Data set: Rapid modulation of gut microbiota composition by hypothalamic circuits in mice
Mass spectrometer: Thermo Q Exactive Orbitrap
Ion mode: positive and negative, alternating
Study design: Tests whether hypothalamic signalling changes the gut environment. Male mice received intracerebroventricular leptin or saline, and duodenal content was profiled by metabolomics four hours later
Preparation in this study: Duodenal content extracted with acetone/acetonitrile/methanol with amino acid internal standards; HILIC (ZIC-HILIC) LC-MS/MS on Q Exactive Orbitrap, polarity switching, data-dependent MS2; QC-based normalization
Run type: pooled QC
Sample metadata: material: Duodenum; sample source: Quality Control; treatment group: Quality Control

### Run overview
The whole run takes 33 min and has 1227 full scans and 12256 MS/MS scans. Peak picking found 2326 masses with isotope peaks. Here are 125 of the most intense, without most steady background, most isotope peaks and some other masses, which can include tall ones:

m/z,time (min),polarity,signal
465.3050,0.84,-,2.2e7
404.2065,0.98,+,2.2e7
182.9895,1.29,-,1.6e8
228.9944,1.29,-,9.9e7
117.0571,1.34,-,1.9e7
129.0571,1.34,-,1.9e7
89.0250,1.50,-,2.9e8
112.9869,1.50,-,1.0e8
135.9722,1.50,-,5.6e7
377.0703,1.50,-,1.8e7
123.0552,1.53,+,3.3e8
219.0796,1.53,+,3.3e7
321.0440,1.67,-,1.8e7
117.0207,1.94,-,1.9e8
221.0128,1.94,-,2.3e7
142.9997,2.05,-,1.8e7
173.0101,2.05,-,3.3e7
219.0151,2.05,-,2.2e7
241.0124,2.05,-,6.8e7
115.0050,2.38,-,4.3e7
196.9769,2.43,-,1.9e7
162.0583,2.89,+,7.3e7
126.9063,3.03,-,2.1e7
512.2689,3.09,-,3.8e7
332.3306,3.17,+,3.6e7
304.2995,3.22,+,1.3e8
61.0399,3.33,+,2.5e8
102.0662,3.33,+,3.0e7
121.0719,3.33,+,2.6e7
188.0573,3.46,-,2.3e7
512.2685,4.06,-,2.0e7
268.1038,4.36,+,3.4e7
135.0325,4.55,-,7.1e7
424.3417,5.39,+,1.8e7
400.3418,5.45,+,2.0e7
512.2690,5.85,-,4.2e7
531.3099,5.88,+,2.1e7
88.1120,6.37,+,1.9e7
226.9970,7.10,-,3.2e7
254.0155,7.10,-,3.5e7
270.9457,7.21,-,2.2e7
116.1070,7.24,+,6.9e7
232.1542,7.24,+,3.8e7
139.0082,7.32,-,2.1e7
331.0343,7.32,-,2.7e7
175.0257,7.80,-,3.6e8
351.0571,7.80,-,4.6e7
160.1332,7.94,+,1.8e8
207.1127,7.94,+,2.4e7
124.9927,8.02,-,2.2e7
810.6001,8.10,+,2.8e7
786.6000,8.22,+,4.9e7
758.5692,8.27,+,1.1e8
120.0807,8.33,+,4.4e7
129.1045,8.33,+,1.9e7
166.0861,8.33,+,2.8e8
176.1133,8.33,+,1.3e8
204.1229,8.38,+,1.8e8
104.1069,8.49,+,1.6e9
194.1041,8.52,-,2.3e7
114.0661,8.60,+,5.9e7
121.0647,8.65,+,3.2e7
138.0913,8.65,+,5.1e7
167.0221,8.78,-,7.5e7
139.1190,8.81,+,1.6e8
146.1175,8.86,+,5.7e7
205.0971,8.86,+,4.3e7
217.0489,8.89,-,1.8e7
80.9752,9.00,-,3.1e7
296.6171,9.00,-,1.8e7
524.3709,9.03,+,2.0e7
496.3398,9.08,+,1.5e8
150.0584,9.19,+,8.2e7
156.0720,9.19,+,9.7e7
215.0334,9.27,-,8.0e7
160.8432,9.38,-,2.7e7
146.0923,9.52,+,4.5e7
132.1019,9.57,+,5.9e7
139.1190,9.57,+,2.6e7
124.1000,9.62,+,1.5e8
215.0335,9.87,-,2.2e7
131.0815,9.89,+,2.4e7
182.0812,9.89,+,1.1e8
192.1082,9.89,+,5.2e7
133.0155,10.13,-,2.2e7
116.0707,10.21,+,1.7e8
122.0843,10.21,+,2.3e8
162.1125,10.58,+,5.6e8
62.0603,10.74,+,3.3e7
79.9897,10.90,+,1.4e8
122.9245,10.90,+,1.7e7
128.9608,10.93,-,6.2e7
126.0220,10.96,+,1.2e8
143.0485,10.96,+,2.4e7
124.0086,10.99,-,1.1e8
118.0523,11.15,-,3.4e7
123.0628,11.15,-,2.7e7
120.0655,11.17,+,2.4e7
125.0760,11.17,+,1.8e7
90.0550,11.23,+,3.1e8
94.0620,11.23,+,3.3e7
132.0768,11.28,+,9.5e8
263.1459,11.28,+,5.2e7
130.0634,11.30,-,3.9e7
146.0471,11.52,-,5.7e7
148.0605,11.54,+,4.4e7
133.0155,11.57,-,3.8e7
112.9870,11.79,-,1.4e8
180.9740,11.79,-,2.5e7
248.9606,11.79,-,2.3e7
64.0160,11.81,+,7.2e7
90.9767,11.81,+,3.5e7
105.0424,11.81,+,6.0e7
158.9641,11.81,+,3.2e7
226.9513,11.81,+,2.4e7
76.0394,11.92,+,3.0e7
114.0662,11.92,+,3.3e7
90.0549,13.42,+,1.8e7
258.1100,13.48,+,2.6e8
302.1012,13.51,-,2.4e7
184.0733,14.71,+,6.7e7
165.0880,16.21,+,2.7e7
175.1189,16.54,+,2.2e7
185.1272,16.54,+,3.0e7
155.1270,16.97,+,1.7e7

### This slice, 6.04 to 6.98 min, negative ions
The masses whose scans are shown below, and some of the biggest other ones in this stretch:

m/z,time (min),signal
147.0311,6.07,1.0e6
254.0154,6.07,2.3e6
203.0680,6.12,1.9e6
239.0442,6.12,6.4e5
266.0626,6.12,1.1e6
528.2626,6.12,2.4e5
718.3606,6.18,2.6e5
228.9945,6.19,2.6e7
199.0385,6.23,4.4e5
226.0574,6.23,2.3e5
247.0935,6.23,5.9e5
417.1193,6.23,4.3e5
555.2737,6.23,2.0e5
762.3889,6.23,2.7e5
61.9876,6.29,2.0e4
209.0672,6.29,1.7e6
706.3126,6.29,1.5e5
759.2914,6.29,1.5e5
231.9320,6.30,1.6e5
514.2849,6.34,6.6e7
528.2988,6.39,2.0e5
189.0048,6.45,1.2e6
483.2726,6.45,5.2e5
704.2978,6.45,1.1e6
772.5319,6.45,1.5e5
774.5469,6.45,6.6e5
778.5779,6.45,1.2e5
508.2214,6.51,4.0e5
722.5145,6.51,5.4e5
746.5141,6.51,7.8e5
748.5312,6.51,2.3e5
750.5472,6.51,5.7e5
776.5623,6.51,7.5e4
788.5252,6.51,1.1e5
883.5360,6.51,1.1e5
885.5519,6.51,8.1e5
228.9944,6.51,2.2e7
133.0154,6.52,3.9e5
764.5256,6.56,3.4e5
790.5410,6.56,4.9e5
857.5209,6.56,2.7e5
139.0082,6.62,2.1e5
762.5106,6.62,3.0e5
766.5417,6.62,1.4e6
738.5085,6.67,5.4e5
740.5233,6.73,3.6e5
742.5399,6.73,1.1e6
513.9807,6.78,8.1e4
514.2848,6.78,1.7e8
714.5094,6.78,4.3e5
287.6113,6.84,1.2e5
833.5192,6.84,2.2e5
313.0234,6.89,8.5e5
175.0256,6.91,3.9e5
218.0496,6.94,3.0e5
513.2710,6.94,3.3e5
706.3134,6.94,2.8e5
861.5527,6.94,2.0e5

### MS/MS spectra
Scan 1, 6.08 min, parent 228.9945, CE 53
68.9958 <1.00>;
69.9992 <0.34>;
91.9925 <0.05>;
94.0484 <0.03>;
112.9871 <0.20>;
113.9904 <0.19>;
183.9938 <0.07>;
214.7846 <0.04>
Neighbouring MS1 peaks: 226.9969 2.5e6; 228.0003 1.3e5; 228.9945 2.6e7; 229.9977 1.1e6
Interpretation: Composition C4H3F6O4-; not identified further. (p = 0.97). Likely class: Organooxygen compounds. A better scan would help confirm this.
Fragment ions:
68.9958 CF3-

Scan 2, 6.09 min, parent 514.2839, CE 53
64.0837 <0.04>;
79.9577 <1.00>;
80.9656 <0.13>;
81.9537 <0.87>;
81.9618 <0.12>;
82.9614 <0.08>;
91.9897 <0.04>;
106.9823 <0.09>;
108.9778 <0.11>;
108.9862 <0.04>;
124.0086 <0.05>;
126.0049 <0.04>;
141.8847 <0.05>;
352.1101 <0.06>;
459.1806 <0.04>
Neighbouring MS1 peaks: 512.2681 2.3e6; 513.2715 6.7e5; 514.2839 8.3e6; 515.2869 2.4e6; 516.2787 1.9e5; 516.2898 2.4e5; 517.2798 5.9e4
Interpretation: Likely formula C26H45NO7S ([M-H]-, ion C26H44NO7S-). (p = 0.85). Likely class: Steroids and steroid derivatives.
Chance of each structure for C26H45NO7S [M-H]-:
taurohyocholic acid, CC(CCC(=O)NCCS(=O)(=O)O)C1CCC2C3C(O)C(O)C4CC(O)CCC4(C)C3CCC12C: 0.07
Taurocholic acid, CC(CCC(=O)NCCS(=O)(=O)O)C1CCC2C3C(O)CC4CC(O)CCC4(C)C3CC(O)C12C: 0.06
CC(CCC(=O)NCCS(=O)(=O)O)C1CCC2C3(O)CCC4CC(O)CCC4(C)C3CC(O)C12C: 0.04
something else: 0.83
Fragment ions:
126.0049 CH4NO6-
80.9656 HO3S-

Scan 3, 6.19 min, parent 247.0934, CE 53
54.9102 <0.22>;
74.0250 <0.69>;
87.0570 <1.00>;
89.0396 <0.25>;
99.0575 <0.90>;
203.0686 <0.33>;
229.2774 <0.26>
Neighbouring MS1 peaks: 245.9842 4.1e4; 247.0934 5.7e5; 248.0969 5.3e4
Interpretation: Likely formula C9H16N2O6 ([M-H]-, ion C9H15N2O6-). (p = 0.95). Likely class: Carboxylic acids and derivatives.
Chance of each structure for C9H16N2O6 [M-H]-:
CC(=O)NC(C(=O)NC(CO)C(=O)O)C(C)O (in silico): 0.10
CC(O)CC(=O)NCC(=O)NC(CO)C(=O)O (in silico): 0.03
something else: 0.87
Fragment ions:
89.0396 C7H5-
87.0570 C3H7N2O-
74.0250 C2H4NO2-

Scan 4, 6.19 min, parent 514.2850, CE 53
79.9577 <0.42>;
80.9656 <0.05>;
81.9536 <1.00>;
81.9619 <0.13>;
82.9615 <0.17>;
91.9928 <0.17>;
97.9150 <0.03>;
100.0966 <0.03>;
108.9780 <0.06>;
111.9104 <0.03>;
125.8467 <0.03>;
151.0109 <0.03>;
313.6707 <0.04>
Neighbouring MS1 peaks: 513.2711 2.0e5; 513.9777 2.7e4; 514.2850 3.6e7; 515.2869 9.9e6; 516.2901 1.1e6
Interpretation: Tentative composition C26H44NO7S-. Much of the strong signal is not assigned to this ion.

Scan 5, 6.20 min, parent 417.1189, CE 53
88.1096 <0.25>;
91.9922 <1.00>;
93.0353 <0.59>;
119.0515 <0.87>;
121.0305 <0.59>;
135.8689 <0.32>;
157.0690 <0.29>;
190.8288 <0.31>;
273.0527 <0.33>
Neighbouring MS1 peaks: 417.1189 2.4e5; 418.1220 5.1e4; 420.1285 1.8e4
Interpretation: Composition C21H21O9-; not identified further. A better scan would help confirm this. Much of the strong signal is not assigned to this ion.

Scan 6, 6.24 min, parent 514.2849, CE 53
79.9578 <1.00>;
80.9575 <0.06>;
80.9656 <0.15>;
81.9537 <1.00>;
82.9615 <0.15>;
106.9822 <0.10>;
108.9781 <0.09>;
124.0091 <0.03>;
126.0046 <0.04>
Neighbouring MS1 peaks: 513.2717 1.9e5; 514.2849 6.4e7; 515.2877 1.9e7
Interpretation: Likely formula C26H45NO7S ([M-H]-, ion C26H44NO7S-). (p = 0.85). Likely class: Steroids and steroid derivatives.
Chance of each structure for C26H45NO7S [M-H]-:
taurohyocholic acid, CC(CCC(=O)NCCS(=O)(=O)O)C1CCC2C3C(O)C(O)C4CC(O)CCC4(C)C3CCC12C: 0.07
Taurocholic acid, CC(CCC(=O)NCCS(=O)(=O)O)C1CCC2C3C(O)CC4CC(O)CCC4(C)C3CC(O)C12C: 0.06
CC(CCC(=O)NCCS(=O)(=O)O)C1CCC2C3(O)CCC4CC(O)CCC4(C)C3CC(O)C12C: 0.04
something else: 0.83
Fragment ions:
126.0046 CH4NO6-
80.9656 HO3S-

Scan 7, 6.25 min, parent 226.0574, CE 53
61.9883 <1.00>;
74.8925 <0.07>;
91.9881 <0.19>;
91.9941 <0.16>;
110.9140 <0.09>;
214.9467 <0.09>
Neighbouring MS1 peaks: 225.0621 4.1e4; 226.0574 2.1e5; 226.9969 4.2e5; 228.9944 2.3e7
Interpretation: Formula candidates: C7H16NO3S2-, score 0.11. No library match.

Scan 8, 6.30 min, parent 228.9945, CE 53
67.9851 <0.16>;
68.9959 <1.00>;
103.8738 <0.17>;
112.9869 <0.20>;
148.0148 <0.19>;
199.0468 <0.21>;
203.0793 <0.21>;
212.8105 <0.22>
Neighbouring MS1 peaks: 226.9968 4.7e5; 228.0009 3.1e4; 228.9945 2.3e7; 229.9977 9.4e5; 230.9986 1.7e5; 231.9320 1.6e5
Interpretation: Composition C4H3F6O4-; not identified further. A better scan would help confirm this.

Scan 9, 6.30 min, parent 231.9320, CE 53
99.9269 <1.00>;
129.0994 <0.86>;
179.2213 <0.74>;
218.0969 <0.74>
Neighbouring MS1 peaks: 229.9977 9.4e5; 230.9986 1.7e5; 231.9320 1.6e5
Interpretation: Likely inorganic or metal-containing ion. A better scan would help confirm this. (p = 0.78)

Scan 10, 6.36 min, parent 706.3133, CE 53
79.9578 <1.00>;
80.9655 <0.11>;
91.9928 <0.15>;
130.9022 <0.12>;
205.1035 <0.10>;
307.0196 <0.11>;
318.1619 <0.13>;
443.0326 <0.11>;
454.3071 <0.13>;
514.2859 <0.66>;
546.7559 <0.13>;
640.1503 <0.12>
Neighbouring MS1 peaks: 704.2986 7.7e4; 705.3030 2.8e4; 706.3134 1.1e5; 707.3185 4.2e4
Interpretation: Formula candidates: C39H46F2N3O5S-, score 0.31; C42H45FN3O4S-, score 0.21. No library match.

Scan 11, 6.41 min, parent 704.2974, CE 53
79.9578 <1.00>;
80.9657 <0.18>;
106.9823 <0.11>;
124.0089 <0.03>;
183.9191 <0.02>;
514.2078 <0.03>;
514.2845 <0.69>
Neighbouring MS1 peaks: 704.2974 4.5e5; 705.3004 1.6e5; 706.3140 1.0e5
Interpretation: Formula candidates: C39H44F2N3O5S-, score 0.40. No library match.

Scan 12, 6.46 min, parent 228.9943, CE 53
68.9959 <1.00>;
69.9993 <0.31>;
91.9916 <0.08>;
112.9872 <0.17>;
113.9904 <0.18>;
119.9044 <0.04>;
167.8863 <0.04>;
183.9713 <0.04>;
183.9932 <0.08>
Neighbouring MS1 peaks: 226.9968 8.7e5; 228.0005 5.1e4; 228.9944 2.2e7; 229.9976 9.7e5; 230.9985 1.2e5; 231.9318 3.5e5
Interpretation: Composition C4H3F6O4-; not identified further. (p = 0.97). Likely class: Organooxygen compounds. A better scan would help confirm this.
Fragment ions:
68.9959 CF3-

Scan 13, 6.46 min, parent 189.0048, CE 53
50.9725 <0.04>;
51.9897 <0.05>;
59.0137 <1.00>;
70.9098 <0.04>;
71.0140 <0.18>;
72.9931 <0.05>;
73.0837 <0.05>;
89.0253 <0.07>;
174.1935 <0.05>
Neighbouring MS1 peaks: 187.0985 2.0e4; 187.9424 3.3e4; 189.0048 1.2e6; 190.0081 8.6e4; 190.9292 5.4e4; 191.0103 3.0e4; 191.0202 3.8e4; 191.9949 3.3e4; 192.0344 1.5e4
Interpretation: Formula candidates: C7H9O2S2-, score 0.24. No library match.

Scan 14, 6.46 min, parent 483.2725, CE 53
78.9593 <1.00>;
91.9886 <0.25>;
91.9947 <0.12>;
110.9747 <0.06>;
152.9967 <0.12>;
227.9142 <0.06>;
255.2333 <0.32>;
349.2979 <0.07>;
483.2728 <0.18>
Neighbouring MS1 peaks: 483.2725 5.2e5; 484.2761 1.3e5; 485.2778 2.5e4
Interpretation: A weak lead: LPG 16:0, C22H45O9P, [M-H]-. (p = 0.55).
Fragment ions:
483.2728 C22H44O9P- precursor
255.2333 C16H31O2-
152.9967 C3H6O5P-
78.9593 O3P-

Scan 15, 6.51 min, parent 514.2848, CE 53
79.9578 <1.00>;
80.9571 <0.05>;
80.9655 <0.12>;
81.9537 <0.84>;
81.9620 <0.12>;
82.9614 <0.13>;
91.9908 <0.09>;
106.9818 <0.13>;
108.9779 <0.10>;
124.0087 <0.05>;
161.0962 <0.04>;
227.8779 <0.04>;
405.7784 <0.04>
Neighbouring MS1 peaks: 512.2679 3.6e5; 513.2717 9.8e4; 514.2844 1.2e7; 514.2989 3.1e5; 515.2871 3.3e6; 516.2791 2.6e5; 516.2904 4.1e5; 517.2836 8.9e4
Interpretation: Likely formula C26H45NO7S ([M-H]-, ion C26H44NO7S-). (p = 0.85). Likely class: Steroids and steroid derivatives.
Chance of each structure for C26H45NO7S [M-H]-:
taurohyocholic acid, CC(CCC(=O)NCCS(=O)(=O)O)C1CCC2C3C(O)C(O)C4CC(O)CCC4(C)C3CCC12C: 0.07
Taurocholic acid, CC(CCC(=O)NCCS(=O)(=O)O)C1CCC2C3C(O)CC4CC(O)CCC4(C)C3CC(O)C12C: 0.06
CC(CCC(=O)NCCS(=O)(=O)O)C1CCC2C3(O)CCC4CC(O)CCC4(C)C3CC(O)C12C: 0.04
something else: 0.83
Fragment ions:
106.9818 C2H3O3S-
80.9655 HO3S-

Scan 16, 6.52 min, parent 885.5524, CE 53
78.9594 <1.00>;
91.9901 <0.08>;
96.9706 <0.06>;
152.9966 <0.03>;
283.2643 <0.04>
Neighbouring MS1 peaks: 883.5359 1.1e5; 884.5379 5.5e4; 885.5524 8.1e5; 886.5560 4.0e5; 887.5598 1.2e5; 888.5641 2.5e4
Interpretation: Probably PI 38:4, C47H83O13P, as [M-H]-. (p = 0.81).
Fragment ions:
96.9706 H2O4P-
78.9594 O3P-

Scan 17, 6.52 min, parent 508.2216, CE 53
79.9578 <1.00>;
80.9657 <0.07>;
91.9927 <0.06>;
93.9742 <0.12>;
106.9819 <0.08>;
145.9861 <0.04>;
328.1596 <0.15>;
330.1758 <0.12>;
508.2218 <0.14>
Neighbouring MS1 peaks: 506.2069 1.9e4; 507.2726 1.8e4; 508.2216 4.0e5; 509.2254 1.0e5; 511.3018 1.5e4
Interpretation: Losses from the precursor: C6H12O6 to 328.1596. Formula candidates: C22H38NO10S-, score 0.18. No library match.

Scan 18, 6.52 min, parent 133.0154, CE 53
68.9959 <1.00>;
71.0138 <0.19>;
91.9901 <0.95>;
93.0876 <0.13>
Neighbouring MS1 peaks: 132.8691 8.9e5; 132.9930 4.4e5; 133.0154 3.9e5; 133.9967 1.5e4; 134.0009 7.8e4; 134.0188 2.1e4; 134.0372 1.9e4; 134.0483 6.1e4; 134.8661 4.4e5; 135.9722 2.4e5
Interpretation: Tentative composition C5HN4O-. A better scan would help confirm this. Much of the strong signal is not assigned to this ion. The spectrum may be mixed.

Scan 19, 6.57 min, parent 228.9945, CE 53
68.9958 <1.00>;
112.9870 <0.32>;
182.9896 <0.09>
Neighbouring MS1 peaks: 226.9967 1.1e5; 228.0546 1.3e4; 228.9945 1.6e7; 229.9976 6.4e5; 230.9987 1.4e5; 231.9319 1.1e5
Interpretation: Tentative composition C4H3F6O4-. (p = 0.84).
Fragment ions:
182.9896 C3HF6O2-
68.9958 CF3-

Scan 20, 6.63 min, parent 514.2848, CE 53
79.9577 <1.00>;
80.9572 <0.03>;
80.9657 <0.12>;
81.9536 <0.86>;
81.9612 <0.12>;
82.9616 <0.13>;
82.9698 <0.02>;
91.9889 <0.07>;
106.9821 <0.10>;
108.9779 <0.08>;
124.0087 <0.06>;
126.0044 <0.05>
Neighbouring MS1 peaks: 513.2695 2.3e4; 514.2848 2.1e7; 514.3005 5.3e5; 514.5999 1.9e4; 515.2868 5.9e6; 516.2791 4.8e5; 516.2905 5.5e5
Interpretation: [M-H]- of C26H45NO7S; probably Taurocholic acid, CC(CCC(=O)NCCS(=O)(=O)O)C1CCC2C3C(O)CC4CC(O)CCC4(C)C3CC(O)C12C or a near isomer.

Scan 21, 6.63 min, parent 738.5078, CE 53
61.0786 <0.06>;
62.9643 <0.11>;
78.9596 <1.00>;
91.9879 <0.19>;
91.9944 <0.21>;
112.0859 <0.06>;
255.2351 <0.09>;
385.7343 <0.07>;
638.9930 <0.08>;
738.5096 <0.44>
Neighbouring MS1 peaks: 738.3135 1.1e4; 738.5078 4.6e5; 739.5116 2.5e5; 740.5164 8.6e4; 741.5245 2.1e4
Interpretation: Tentative composition C41H73NO8P-. A better scan would help confirm this. (p = 0.81).
Fragment ions:
738.5096 C41H73NO8P- precursor
78.9596 O3P-

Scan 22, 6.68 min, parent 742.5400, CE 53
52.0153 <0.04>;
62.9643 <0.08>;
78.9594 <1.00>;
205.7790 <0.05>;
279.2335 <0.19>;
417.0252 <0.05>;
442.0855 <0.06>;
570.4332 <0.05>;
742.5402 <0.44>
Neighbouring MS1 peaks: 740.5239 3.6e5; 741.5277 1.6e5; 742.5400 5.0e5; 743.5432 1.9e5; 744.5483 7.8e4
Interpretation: Tentative composition C41H77NO8P-. A better scan would help confirm this. (p = 0.81).
Fragment ions:
742.5402 C41H77NO8P- precursor
279.2335 C18H31O2-
78.9594 O3P-

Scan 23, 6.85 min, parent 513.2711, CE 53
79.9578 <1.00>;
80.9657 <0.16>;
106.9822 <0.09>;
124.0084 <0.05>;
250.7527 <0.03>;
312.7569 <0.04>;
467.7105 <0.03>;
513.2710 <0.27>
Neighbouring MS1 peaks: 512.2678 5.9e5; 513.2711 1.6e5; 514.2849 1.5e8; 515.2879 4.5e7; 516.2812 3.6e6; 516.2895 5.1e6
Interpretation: Tentative composition C26H42NO7S-. The selected precursor is its M+1 isotope peak. (p = 0.69)

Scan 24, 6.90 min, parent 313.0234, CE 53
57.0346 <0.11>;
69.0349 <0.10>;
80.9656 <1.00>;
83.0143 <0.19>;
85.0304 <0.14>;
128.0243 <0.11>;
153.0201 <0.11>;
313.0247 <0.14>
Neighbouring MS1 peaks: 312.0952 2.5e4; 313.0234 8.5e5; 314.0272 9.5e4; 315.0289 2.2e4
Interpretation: Formula candidates: C9H13O10S-, score 0.49. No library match.

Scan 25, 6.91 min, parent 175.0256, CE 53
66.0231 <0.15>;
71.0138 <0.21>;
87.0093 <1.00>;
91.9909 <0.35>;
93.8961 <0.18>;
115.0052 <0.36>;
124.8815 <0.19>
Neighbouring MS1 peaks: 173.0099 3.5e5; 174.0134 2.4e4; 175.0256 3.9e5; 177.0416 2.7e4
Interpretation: Possibly a dimer of the ion at 87.0093. Losses from the precursor: C2H4O2 to 115.0052. Formula: undetermined. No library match.

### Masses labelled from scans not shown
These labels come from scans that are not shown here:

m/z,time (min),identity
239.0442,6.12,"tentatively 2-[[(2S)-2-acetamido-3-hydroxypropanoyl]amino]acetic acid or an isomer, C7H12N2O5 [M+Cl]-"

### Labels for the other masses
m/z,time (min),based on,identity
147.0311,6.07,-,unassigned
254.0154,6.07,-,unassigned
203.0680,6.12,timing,probably [M-H]- of the molecule that gives 239.0442 (C7H12N2O5)
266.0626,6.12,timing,probably [M+NO3]- of the molecule that gives 239.0442 (C7H12N2O5)
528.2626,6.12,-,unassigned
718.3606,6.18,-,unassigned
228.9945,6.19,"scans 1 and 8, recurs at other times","probably C4H3F6O4- (perhaps background, or a peak's tail)"
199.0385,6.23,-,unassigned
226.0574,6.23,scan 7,unassigned
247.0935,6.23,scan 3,probably C9H16N2O6 [M-H]-
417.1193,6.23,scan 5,probably C21H21O9- (the spectrum may be mixed)
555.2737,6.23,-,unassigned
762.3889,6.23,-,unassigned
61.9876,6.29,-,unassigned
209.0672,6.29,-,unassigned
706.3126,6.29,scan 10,unassigned
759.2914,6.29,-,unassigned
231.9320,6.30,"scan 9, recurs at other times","probably an inorganic or metal-containing ion (perhaps background, or a peak's tail)"
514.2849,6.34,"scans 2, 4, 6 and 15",probably C26H45NO7S [M-H]-
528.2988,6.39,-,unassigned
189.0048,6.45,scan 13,unassigned
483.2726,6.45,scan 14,"tentatively LPG 16:0, C22H45O9P [M-H]-"
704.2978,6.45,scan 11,unassigned
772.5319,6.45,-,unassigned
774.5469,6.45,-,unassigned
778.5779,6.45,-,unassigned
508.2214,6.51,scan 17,unassigned
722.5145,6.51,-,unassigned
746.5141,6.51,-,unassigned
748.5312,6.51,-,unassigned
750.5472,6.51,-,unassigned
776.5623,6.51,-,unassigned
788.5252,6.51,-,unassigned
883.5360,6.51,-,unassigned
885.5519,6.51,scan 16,"likely PI 38:4, C47H83O13P [M-H]-"
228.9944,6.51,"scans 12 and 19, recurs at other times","probably C4H3F6O4- (perhaps background, or a peak's tail)"
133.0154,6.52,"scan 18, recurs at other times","tentatively C5HN4O- (the spectrum may be mixed) (perhaps background, or a peak's tail)"
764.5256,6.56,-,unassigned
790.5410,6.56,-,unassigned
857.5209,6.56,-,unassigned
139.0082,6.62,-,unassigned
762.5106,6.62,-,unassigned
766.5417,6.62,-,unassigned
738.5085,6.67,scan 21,tentatively C41H73NO8P-
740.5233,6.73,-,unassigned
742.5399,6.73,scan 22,tentatively C41H77NO8P-
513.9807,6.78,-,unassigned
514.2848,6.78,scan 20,"likely Taurocholic acid or an isomer, C26H45NO7S [M-H]-"
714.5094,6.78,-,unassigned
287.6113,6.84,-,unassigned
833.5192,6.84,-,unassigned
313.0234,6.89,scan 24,unassigned
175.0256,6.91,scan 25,unassigned
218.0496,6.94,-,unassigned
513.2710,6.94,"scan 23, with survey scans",probably an isotope peak of 512.2679
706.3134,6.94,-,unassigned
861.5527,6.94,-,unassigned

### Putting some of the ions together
- At 6.12 min, 3 masses probably come from one molecule, tentatively 2-[[(2S)-2-acetamido-3-hydroxypropanoyl]amino]acetic acid or an isomer (C7H12N2O5): 239.0442 [M+Cl]-, 203.0680 [M-H]- and 266.0626 [M+NO3]-.